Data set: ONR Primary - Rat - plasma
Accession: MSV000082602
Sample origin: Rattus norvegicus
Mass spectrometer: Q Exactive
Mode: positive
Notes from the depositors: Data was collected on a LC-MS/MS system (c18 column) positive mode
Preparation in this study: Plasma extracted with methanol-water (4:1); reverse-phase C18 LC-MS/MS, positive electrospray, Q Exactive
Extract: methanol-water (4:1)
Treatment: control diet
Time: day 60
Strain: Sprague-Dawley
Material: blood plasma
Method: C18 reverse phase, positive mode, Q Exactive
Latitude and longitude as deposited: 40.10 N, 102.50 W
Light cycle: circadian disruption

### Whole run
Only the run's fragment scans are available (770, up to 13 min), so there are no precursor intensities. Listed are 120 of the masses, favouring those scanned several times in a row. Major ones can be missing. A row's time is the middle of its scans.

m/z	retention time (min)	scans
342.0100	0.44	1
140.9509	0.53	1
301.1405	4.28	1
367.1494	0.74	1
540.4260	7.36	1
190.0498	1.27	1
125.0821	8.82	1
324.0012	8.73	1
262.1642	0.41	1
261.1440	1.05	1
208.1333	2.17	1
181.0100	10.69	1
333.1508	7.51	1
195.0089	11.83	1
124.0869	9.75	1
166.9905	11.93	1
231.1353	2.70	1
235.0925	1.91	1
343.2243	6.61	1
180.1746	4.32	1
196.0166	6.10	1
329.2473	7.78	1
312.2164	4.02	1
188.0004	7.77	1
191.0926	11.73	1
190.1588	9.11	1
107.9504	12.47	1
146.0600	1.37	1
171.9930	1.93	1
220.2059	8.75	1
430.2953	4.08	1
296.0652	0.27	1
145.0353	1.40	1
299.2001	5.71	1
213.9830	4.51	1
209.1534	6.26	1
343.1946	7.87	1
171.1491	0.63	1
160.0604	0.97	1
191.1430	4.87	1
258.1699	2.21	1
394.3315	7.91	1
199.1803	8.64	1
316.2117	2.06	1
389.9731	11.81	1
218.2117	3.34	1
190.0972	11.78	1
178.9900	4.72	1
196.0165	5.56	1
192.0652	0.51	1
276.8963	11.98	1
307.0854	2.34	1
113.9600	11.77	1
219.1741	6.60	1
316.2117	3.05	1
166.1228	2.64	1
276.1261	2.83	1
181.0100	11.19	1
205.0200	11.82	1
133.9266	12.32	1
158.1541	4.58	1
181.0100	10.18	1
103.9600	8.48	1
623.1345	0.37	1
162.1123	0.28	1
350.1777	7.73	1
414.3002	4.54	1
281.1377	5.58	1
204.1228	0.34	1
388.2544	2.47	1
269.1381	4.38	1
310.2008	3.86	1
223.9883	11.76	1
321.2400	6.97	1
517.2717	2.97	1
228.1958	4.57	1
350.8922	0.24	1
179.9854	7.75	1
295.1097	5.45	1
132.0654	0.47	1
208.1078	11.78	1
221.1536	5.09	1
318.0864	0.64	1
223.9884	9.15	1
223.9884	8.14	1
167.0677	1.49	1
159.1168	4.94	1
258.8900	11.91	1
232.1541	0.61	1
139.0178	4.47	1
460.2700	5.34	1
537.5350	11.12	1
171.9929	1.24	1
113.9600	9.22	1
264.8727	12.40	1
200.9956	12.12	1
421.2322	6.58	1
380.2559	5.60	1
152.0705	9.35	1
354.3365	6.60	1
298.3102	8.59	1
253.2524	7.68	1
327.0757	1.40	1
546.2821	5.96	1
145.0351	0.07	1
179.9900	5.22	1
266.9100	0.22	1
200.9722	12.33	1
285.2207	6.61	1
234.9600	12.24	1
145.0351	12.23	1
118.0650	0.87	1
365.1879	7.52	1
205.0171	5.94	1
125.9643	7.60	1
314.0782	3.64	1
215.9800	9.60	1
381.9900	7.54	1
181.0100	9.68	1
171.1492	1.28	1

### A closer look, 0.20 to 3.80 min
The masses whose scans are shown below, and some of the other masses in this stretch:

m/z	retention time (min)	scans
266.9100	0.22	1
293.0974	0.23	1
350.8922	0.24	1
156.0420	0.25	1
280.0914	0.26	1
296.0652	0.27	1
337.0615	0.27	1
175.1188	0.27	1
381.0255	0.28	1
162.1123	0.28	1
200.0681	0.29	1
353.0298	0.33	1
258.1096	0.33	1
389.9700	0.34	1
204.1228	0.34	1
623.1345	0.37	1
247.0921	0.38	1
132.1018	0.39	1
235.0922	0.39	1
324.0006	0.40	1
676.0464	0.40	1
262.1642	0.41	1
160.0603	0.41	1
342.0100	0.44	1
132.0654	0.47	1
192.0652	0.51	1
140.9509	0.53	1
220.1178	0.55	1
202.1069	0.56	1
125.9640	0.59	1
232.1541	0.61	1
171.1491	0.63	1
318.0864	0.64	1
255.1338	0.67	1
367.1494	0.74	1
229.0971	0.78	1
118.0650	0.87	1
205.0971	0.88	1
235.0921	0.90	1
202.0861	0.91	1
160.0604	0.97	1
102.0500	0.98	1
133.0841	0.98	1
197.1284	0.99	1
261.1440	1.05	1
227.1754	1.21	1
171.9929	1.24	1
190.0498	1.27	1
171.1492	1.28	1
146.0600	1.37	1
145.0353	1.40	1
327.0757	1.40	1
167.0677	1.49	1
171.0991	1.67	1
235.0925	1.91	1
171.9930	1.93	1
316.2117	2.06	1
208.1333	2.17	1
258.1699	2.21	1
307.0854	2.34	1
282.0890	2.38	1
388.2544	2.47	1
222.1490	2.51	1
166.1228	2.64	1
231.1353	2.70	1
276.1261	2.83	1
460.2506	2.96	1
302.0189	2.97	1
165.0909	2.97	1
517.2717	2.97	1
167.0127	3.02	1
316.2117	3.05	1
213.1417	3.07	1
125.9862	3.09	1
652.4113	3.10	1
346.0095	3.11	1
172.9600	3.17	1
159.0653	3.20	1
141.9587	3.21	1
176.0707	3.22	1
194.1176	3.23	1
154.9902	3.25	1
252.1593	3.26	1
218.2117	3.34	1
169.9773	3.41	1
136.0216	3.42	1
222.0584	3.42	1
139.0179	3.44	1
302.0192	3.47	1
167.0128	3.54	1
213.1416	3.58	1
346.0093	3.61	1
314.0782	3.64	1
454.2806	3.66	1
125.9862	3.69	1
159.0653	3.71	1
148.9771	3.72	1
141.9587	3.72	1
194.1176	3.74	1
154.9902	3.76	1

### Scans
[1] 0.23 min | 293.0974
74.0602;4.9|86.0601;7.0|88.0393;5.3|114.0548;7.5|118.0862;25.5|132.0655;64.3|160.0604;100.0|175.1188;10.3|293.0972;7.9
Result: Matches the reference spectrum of EDTA. Formula C10H16N2O8, ion [M+H]+, structure O=C(O)CN(CCN(CC(=O)O)CC(=O)O)CC(=O)O.
Annotated peaks: 74.0602 C3H8NO+; 86.0601 C4H8NO+; 88.0393 C3H6NO2+; 114.0548 C5H8NO2+; 132.0655 C5H10NO3+; 160.0604 C6H10NO4+ (piece *CCN(CC(=O)O)CC(=O)O); 293.0972 precursor

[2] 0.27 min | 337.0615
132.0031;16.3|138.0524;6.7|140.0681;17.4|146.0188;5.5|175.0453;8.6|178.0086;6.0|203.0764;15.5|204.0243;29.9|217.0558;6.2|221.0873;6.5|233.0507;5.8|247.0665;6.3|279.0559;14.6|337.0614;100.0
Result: Elutes with scan 1, and the two masses fit one molecule, C10H16N2O8, as [M+H]+ there and [M+2Na-H]+ here. Going by this scan only: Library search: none. No confident formula.

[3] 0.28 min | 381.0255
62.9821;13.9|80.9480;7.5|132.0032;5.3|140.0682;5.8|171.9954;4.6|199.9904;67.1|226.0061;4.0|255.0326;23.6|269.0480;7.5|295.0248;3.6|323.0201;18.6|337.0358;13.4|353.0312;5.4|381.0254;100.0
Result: Ion formula probably C14H10ClF4N2O4+.
Structure candidates for C14H9ClF4N2O4 [M+H]+, most likely first: flufenpyr, Cc1c(C(F)(F)F)cnn(-c2cc(OCC(=O)O)c(Cl)cc2F)c1=O 23%; not listed 77%
Annotated peaks: 226.0061 C10H6ClFNO2+; 255.0326 C11H9ClFN2O2+; 323.0201 C12H8ClF4N2O2+; 337.0358 C13H10ClF4N2O2+; 353.0312 C13H10ClF4N2O3+; 381.0254 precursor

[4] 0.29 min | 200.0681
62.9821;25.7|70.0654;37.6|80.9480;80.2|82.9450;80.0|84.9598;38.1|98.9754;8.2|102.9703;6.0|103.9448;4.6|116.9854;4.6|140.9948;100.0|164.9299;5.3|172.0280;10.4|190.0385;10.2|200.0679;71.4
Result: Ion formula C7H15KNO3+; adduct and structure open. This ion alone may not settle the call.

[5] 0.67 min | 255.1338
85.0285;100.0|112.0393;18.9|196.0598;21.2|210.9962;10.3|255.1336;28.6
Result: C12H19N2O4+; most likely C12H18N2O4 as [M+H]+. No structure assigned.
Annotated peaks: 85.0285 C4H5O2+; 112.0393 C5H6NO2+; 196.0598 C9H10NO4+; 255.1336 precursor

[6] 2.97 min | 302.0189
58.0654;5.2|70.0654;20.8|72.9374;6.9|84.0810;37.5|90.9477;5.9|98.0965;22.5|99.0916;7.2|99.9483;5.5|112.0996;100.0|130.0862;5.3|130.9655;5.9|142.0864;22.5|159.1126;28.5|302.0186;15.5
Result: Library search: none. No confident formula. By mass alone: 99.0916 C5H11N2+, 98.0965 C6H12N+, 84.0810 C5H10N+, 70.0654 C4H8N+, 58.0654 C3H8N+.

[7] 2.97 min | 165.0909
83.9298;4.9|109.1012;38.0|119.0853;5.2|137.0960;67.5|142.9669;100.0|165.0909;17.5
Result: C10H13O2+; most likely C10H12O2 as [M+H]+. No structure assigned.
Structure candidates for C10H12O2 [M+H]+, most likely first: Duroquinone, CC1=C(C)C(=O)C(C)=C(C)C1=O 48%; not listed 52%
Annotated peaks: 109.1012 C8H13+; 119.0853 C9H11+; 137.0960 C9H13O+; 165.0909 precursor

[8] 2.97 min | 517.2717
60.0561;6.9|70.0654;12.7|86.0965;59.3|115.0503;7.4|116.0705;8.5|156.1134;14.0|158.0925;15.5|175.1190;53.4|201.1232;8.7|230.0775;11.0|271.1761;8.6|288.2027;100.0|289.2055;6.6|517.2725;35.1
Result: C20H37N8O8+; most likely C20H36N8O8 as [M+H]+. No structure assigned.
Annotated peaks: 70.0654 C4H8N+; 86.0965 C5H12N+; 115.0503 C4H7N2O2+; 116.0705 C5H10NO2+; 156.1134 C7H14N3O+; 158.0925 C6H12N3O2+; 175.1190 C6H15N4O2+; 201.1232 C9H17N2O3+; 271.1761 C12H23N4O3+; 288.2027 C12H26N5O3+; 517.2725 precursor

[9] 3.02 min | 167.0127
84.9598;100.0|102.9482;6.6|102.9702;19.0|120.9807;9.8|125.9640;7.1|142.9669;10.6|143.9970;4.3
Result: Reads as inorganic or metal-containing ion.

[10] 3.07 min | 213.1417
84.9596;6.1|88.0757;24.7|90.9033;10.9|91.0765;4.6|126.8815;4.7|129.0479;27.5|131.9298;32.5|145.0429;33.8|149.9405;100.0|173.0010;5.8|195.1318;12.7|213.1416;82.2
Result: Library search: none. No confident formula. Precursor loses H2O to 195.1318.

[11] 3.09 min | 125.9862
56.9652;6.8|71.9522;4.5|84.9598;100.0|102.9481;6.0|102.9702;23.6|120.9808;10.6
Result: Reads as calcium adduct ion (CaC3H4NO2+).

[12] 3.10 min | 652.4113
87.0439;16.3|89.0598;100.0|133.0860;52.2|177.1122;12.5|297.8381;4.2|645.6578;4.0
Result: Likely HO-PEG14-OH, OCCOCCOCCOCCOCCOCCOCCOCCOCCOCCOCCOCCOCCOCCO (C28H58O15, [M+NH4]+). Class: Organooxygen compounds.
Structure candidates for C28H58O15 [M+NH4]+, most likely first: HO-PEG14-OH, OCCOCCOCCOCCOCCOCCOCCOCCOCCOCCOCCOCCOCCOCCO 85%; not listed 15%
Annotated peaks: 87.0439 C4H7O2+; 89.0598 C4H9O2+ (piece *CCOCCO); 133.0860 C6H13O3+ (piece *CCOCCOCCO); 177.1122 C8H17O4+ (piece *CCOCCOCCOCCO)

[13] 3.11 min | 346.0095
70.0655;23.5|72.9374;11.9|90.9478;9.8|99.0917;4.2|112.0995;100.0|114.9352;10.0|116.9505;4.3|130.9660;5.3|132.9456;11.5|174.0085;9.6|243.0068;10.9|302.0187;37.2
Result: Reads as iron adduct ion (FeC10H14N2O8+).

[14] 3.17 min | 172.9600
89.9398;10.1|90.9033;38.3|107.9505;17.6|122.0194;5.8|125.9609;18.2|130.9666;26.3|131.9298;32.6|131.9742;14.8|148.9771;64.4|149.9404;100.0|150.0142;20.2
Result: Reads as inorganic or metal-containing ion.

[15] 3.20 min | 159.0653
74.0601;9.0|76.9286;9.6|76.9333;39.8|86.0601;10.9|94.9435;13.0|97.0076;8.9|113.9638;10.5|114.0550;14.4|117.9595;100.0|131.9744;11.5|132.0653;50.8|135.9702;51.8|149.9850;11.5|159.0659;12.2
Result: Ion formula probably C7H11O4+. This scan alone may not settle the call. Much of the strong signal is not assigned to this ion.

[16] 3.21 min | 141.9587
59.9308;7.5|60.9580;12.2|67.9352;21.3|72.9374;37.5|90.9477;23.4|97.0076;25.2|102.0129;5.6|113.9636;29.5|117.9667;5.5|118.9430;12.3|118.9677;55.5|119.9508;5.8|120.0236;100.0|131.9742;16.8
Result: Reads as inorganic or metal-containing ion.

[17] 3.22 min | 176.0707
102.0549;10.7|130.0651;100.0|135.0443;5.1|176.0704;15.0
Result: Likely Indole-3-acetic acid, O=C(O)Cc1c[nH]c2ccccc12 (C10H9NO2, [M+H]+).
Structure candidates for C10H9NO2 [M+H]+, most likely first: Indole-3-acetic acid, O=C(O)Cc1c[nH]c2ccccc12 75%; not listed 25%
Annotated peaks: 130.0651 C9H8N+ indolylmethyl (quinolinium); 135.0443 C8H7O2+; 176.0704 precursor

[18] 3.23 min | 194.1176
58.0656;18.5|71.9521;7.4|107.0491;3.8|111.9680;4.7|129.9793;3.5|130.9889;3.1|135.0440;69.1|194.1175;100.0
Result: Tentatively (4-carboxyphenyl)methyl-trimethylazanium, C[N+](C)(C)Cc1ccc(C(=O)O)cc1 or a related isomer (C11H16NO2, [M]+).
Structure candidates for C11H16NO2 [M]+, most likely first: (4-carboxyphenyl)methyl-trimethylazanium, C[N+](C)(C)Cc1ccc(C(=O)O)cc1 41%; (3-carboxyphenyl)methyl-trimethylazanium, C[N+](C)(C)Cc1cccc(C(=O)O)c1 6%; not listed 53%
Annotated peaks: 58.0656 C3H8N+; 107.0491 C7H7O+; 135.0440 C8H7O2+; 194.1175 precursor

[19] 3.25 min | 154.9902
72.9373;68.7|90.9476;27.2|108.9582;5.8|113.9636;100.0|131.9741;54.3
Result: Reads as inorganic or metal-containing ion.

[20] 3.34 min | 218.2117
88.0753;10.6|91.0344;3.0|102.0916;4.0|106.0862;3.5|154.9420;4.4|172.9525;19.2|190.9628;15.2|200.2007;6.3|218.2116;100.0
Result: Ion formula C12H28NO2+; adduct and structure open.

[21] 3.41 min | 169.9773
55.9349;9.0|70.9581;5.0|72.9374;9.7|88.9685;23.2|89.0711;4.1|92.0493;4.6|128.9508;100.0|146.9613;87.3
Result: Reads as inorganic or metal-containing ion.

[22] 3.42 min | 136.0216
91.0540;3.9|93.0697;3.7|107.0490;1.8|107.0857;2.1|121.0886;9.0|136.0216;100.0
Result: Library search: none. No confident formula.

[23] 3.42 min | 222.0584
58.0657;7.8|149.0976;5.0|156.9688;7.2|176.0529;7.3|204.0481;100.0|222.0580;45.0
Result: C11H12NO2S+; most likely C11H11NO2S as [M+H]+. No structure assigned. This scan alone may not settle the call.
Structure candidates for C11H11NO2S [M+H]+, most likely first: 4-(1,3-benzothiazol-2-yl)butanoic acid, O=C(O)CCCc1nc2ccccc2s1 18%; not listed 82%
Annotated peaks: 58.0657 C3H8N+; 176.0529 C10H10NS+; 204.0481 C11H10NOS+; 222.0580 precursor

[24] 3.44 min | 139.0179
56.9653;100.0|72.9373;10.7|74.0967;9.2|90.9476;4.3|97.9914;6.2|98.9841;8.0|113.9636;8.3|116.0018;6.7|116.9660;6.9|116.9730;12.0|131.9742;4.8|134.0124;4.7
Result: Reads as inorganic or metal-containing ion.

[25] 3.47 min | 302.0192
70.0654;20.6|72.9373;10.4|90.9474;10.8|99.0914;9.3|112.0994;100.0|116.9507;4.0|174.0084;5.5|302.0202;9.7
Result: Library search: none. No confident formula. By mass alone: 99.0914 C5H11N2+, 70.0654 C4H8N+.

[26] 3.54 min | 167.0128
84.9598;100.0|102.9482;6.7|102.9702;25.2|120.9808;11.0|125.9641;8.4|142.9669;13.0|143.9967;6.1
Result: Reads as inorganic or metal-containing ion.

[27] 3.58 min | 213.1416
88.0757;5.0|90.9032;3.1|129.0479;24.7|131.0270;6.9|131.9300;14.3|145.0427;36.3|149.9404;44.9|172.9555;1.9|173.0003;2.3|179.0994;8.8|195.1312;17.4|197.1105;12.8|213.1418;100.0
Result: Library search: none. No confident formula. Precursor loses H2O to 195.1312.

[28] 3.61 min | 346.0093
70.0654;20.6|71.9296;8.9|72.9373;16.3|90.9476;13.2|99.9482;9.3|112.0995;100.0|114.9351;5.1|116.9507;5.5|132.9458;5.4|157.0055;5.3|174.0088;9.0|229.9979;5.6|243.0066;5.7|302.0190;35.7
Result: Reads as iron adduct ion (FeC10H14N2O8+).

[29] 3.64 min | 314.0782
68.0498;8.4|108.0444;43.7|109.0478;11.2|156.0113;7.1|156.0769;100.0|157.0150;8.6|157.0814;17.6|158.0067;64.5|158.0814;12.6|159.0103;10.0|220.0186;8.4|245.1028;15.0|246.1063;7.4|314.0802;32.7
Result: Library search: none. No confident formula. By mass alone: 158.0814 C7H12NO3+, 156.0769 C6H10N3O2+, 108.0444 C6H6NO+, 68.0498 C4H6N+.

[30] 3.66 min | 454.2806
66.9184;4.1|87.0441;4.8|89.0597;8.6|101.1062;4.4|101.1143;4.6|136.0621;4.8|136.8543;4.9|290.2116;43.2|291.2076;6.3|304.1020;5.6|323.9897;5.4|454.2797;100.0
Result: Ion formula probably C24H40NO7+. This scan alone may not settle the call.
Annotated peaks: 87.0441 C4H7O2+; 290.2116 C18H28NO2+; 454.2797 precursor

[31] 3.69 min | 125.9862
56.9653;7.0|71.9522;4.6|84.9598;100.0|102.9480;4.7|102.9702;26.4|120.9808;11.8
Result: Reads as calcium adduct ion (CaC3H4NO2+).

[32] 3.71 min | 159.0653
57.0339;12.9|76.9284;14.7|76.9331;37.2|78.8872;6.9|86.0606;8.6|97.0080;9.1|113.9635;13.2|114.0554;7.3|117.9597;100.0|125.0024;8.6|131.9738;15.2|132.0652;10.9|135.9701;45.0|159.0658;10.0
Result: Reads as inorganic or metal-containing ion.

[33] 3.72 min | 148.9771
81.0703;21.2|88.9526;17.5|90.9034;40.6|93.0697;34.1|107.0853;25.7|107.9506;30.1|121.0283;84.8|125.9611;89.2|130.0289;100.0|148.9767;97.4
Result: Reads as inorganic or metal-containing ion.

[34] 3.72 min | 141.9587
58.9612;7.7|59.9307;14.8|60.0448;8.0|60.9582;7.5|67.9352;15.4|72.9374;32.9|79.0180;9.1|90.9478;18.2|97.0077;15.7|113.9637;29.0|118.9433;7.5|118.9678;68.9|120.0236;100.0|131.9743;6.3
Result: Reads as inorganic or metal-containing ion.

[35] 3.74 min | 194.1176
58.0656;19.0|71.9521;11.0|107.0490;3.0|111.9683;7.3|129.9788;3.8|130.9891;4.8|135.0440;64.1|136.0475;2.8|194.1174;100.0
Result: C11H16NO2+; most likely C11H16NO2 as [M]+. No structure assigned.
Structure candidates for C11H16NO2 [M]+, most likely first: (4-carboxyphenyl)methyl-trimethylazanium, C[N+](C)(C)Cc1ccc(C(=O)O)cc1 48%; (3-carboxyphenyl)methyl-trimethylazanium, C[N+](C)(C)Cc1cccc(C(=O)O)c1 3%; not listed 49%
Annotated peaks: 58.0656 C3H8N+; 107.0490 C7H7O+; 135.0440 C8H7O2+; 194.1174 precursor

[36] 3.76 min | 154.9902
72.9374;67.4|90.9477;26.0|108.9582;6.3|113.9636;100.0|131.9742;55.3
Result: Reads as inorganic or metal-containing ion.

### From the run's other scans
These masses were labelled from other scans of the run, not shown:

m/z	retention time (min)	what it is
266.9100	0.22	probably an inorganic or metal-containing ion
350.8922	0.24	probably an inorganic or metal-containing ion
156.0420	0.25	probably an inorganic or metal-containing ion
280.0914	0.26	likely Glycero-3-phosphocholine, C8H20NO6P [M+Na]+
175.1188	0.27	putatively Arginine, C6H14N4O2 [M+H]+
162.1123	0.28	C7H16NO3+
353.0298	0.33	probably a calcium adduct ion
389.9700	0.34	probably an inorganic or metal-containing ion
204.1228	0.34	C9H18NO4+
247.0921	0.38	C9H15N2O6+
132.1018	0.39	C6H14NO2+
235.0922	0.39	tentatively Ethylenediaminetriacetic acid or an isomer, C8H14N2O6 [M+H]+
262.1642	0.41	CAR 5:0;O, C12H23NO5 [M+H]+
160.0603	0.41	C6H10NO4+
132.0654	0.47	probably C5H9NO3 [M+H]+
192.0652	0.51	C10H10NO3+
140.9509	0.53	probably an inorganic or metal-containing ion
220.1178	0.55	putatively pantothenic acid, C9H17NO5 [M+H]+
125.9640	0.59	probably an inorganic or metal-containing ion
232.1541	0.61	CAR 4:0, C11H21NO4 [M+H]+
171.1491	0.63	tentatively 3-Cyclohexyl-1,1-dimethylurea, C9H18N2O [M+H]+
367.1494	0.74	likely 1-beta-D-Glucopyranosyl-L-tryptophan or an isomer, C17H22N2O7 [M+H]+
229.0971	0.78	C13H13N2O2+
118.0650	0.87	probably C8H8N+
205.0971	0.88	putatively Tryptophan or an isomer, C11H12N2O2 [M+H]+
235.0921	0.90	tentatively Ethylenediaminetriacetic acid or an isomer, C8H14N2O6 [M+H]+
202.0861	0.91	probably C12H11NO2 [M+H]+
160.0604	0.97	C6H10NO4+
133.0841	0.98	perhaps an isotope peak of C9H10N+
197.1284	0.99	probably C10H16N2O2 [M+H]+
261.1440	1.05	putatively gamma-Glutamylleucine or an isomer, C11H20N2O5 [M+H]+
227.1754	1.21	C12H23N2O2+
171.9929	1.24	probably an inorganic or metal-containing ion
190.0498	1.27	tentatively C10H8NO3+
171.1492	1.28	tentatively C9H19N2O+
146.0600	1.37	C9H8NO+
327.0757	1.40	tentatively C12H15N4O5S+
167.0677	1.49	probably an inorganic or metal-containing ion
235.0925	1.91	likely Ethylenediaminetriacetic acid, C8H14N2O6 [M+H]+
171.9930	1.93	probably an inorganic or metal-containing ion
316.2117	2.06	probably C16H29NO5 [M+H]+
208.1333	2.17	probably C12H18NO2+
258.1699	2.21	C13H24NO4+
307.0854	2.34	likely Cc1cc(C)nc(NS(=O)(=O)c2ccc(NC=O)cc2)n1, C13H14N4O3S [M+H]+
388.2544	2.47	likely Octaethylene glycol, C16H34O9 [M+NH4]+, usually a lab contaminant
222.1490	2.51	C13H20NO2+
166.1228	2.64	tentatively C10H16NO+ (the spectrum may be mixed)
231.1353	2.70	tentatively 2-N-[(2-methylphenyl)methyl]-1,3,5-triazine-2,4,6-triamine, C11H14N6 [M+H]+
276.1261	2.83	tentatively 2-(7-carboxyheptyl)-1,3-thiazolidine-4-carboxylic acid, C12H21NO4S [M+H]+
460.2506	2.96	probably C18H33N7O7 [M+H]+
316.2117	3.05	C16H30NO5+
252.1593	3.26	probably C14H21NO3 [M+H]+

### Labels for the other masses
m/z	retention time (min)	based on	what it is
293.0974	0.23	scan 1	putatively EDTA, C10H16N2O8 [M+H]+, usually a lab contaminant
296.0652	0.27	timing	probably [M+K]+ of the molecule that gives 280.0914 (likely Glycero-3-phosphocholine)
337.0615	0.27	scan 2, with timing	probably [M+2Na-H]+ of the molecule that gives 293.0974 (putatively EDTA), usually a lab contaminant
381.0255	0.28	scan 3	tentatively C14H10ClF4N2O4+
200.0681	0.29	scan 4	probably C7H15KNO3+
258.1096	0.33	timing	probably [M+H]+ of the molecule that gives 280.0914 (likely Glycero-3-phosphocholine)
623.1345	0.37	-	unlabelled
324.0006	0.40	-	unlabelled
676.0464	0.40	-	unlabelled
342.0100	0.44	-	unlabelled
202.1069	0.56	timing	probably [M+H-H2O]+ of the molecule that gives 220.1178 (putatively pantothenic acid)
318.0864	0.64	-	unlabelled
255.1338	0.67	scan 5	probably C12H18N2O4 [M+H]+
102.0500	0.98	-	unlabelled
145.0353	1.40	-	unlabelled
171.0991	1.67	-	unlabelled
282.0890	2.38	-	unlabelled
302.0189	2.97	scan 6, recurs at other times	unlabelled (perhaps background, or a peak's tail)
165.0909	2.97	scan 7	probably C10H12O2 [M+H]+
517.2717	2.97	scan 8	probably C20H36N8O8 [M+H]+
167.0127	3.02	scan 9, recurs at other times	probably an inorganic or metal-containing ion (perhaps background, or a peak's tail)
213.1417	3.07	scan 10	unlabelled
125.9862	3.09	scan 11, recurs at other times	probably a calcium adduct ion (perhaps background, or a peak's tail)
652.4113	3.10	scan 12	likely HO-PEG14-OH, C28H58O15 [M+NH4]+, usually a lab contaminant
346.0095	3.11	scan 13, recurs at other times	probably an iron adduct ion (perhaps background, or a peak's tail)
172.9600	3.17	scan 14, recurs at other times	probably an inorganic or metal-containing ion (perhaps background, or a peak's tail)
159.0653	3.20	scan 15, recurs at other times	tentatively C7H11O4+ (the spectrum may be mixed) (perhaps background, or a peak's tail)
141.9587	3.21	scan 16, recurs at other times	probably an inorganic or metal-containing ion (perhaps background, or a peak's tail)
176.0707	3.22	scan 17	likely Indole-3-acetic acid, C10H9NO2 [M+H]+
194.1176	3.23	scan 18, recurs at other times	tentatively (4-carboxyphenyl)methyl-trimethylazanium or an isomer, C11H16NO2 [M]+, usually a lab contaminant (perhaps background, or a peak's tail)
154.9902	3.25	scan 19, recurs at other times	probably an inorganic or metal-containing ion (perhaps background, or a peak's tail)
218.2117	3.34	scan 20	probably C12H28NO2+
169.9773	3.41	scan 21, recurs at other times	probably an inorganic or metal-containing ion (perhaps background, or a peak's tail)
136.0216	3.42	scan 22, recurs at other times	unlabelled (perhaps background, or a peak's tail)
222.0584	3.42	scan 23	probably C11H11NO2S [M+H]+
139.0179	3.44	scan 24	probably an inorganic or metal-containing ion
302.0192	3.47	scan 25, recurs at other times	unlabelled (perhaps background, or a peak's tail)
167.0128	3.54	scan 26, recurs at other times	probably an inorganic or metal-containing ion (perhaps background, or a peak's tail)
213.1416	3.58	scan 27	unlabelled
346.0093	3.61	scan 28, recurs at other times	probably an iron adduct ion (perhaps background, or a peak's tail)
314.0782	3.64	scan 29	unlabelled
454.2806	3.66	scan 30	tentatively C24H40NO7+
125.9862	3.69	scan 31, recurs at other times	probably a calcium adduct ion (perhaps background, or a peak's tail)
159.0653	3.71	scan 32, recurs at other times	probably an inorganic or metal-containing ion (perhaps background, or a peak's tail)
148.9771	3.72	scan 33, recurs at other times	probably an inorganic or metal-containing ion (perhaps background, or a peak's tail)
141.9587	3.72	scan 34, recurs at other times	probably an inorganic or metal-containing ion (perhaps background, or a peak's tail)
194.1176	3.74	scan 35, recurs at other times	probably C11H16NO2 [M]+ (perhaps background, or a peak's tail)
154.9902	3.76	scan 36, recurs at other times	probably an inorganic or metal-containing ion (perhaps background, or a peak's tail)

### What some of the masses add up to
- At 0.23 min, 2 masses probably come from one molecule, putatively EDTA (C10H16N2O8), usually a lab contaminant: 293.0974 [M+H]+ and 337.0615 [M+2Na-H]+.
- At 0.26 min, 3 masses probably come from one molecule, likely Glycero-3-phosphocholine (C8H20NO6P): 280.0914 [M+Na]+, 258.1096 [M+H]+ and 296.0652 [M+K]+.
- At 0.55 min, 2 masses probably come from one molecule, putatively pantothenic acid (C9H17NO5): 220.1178 [M+H]+ and 202.1069 [M+H-H2O]+.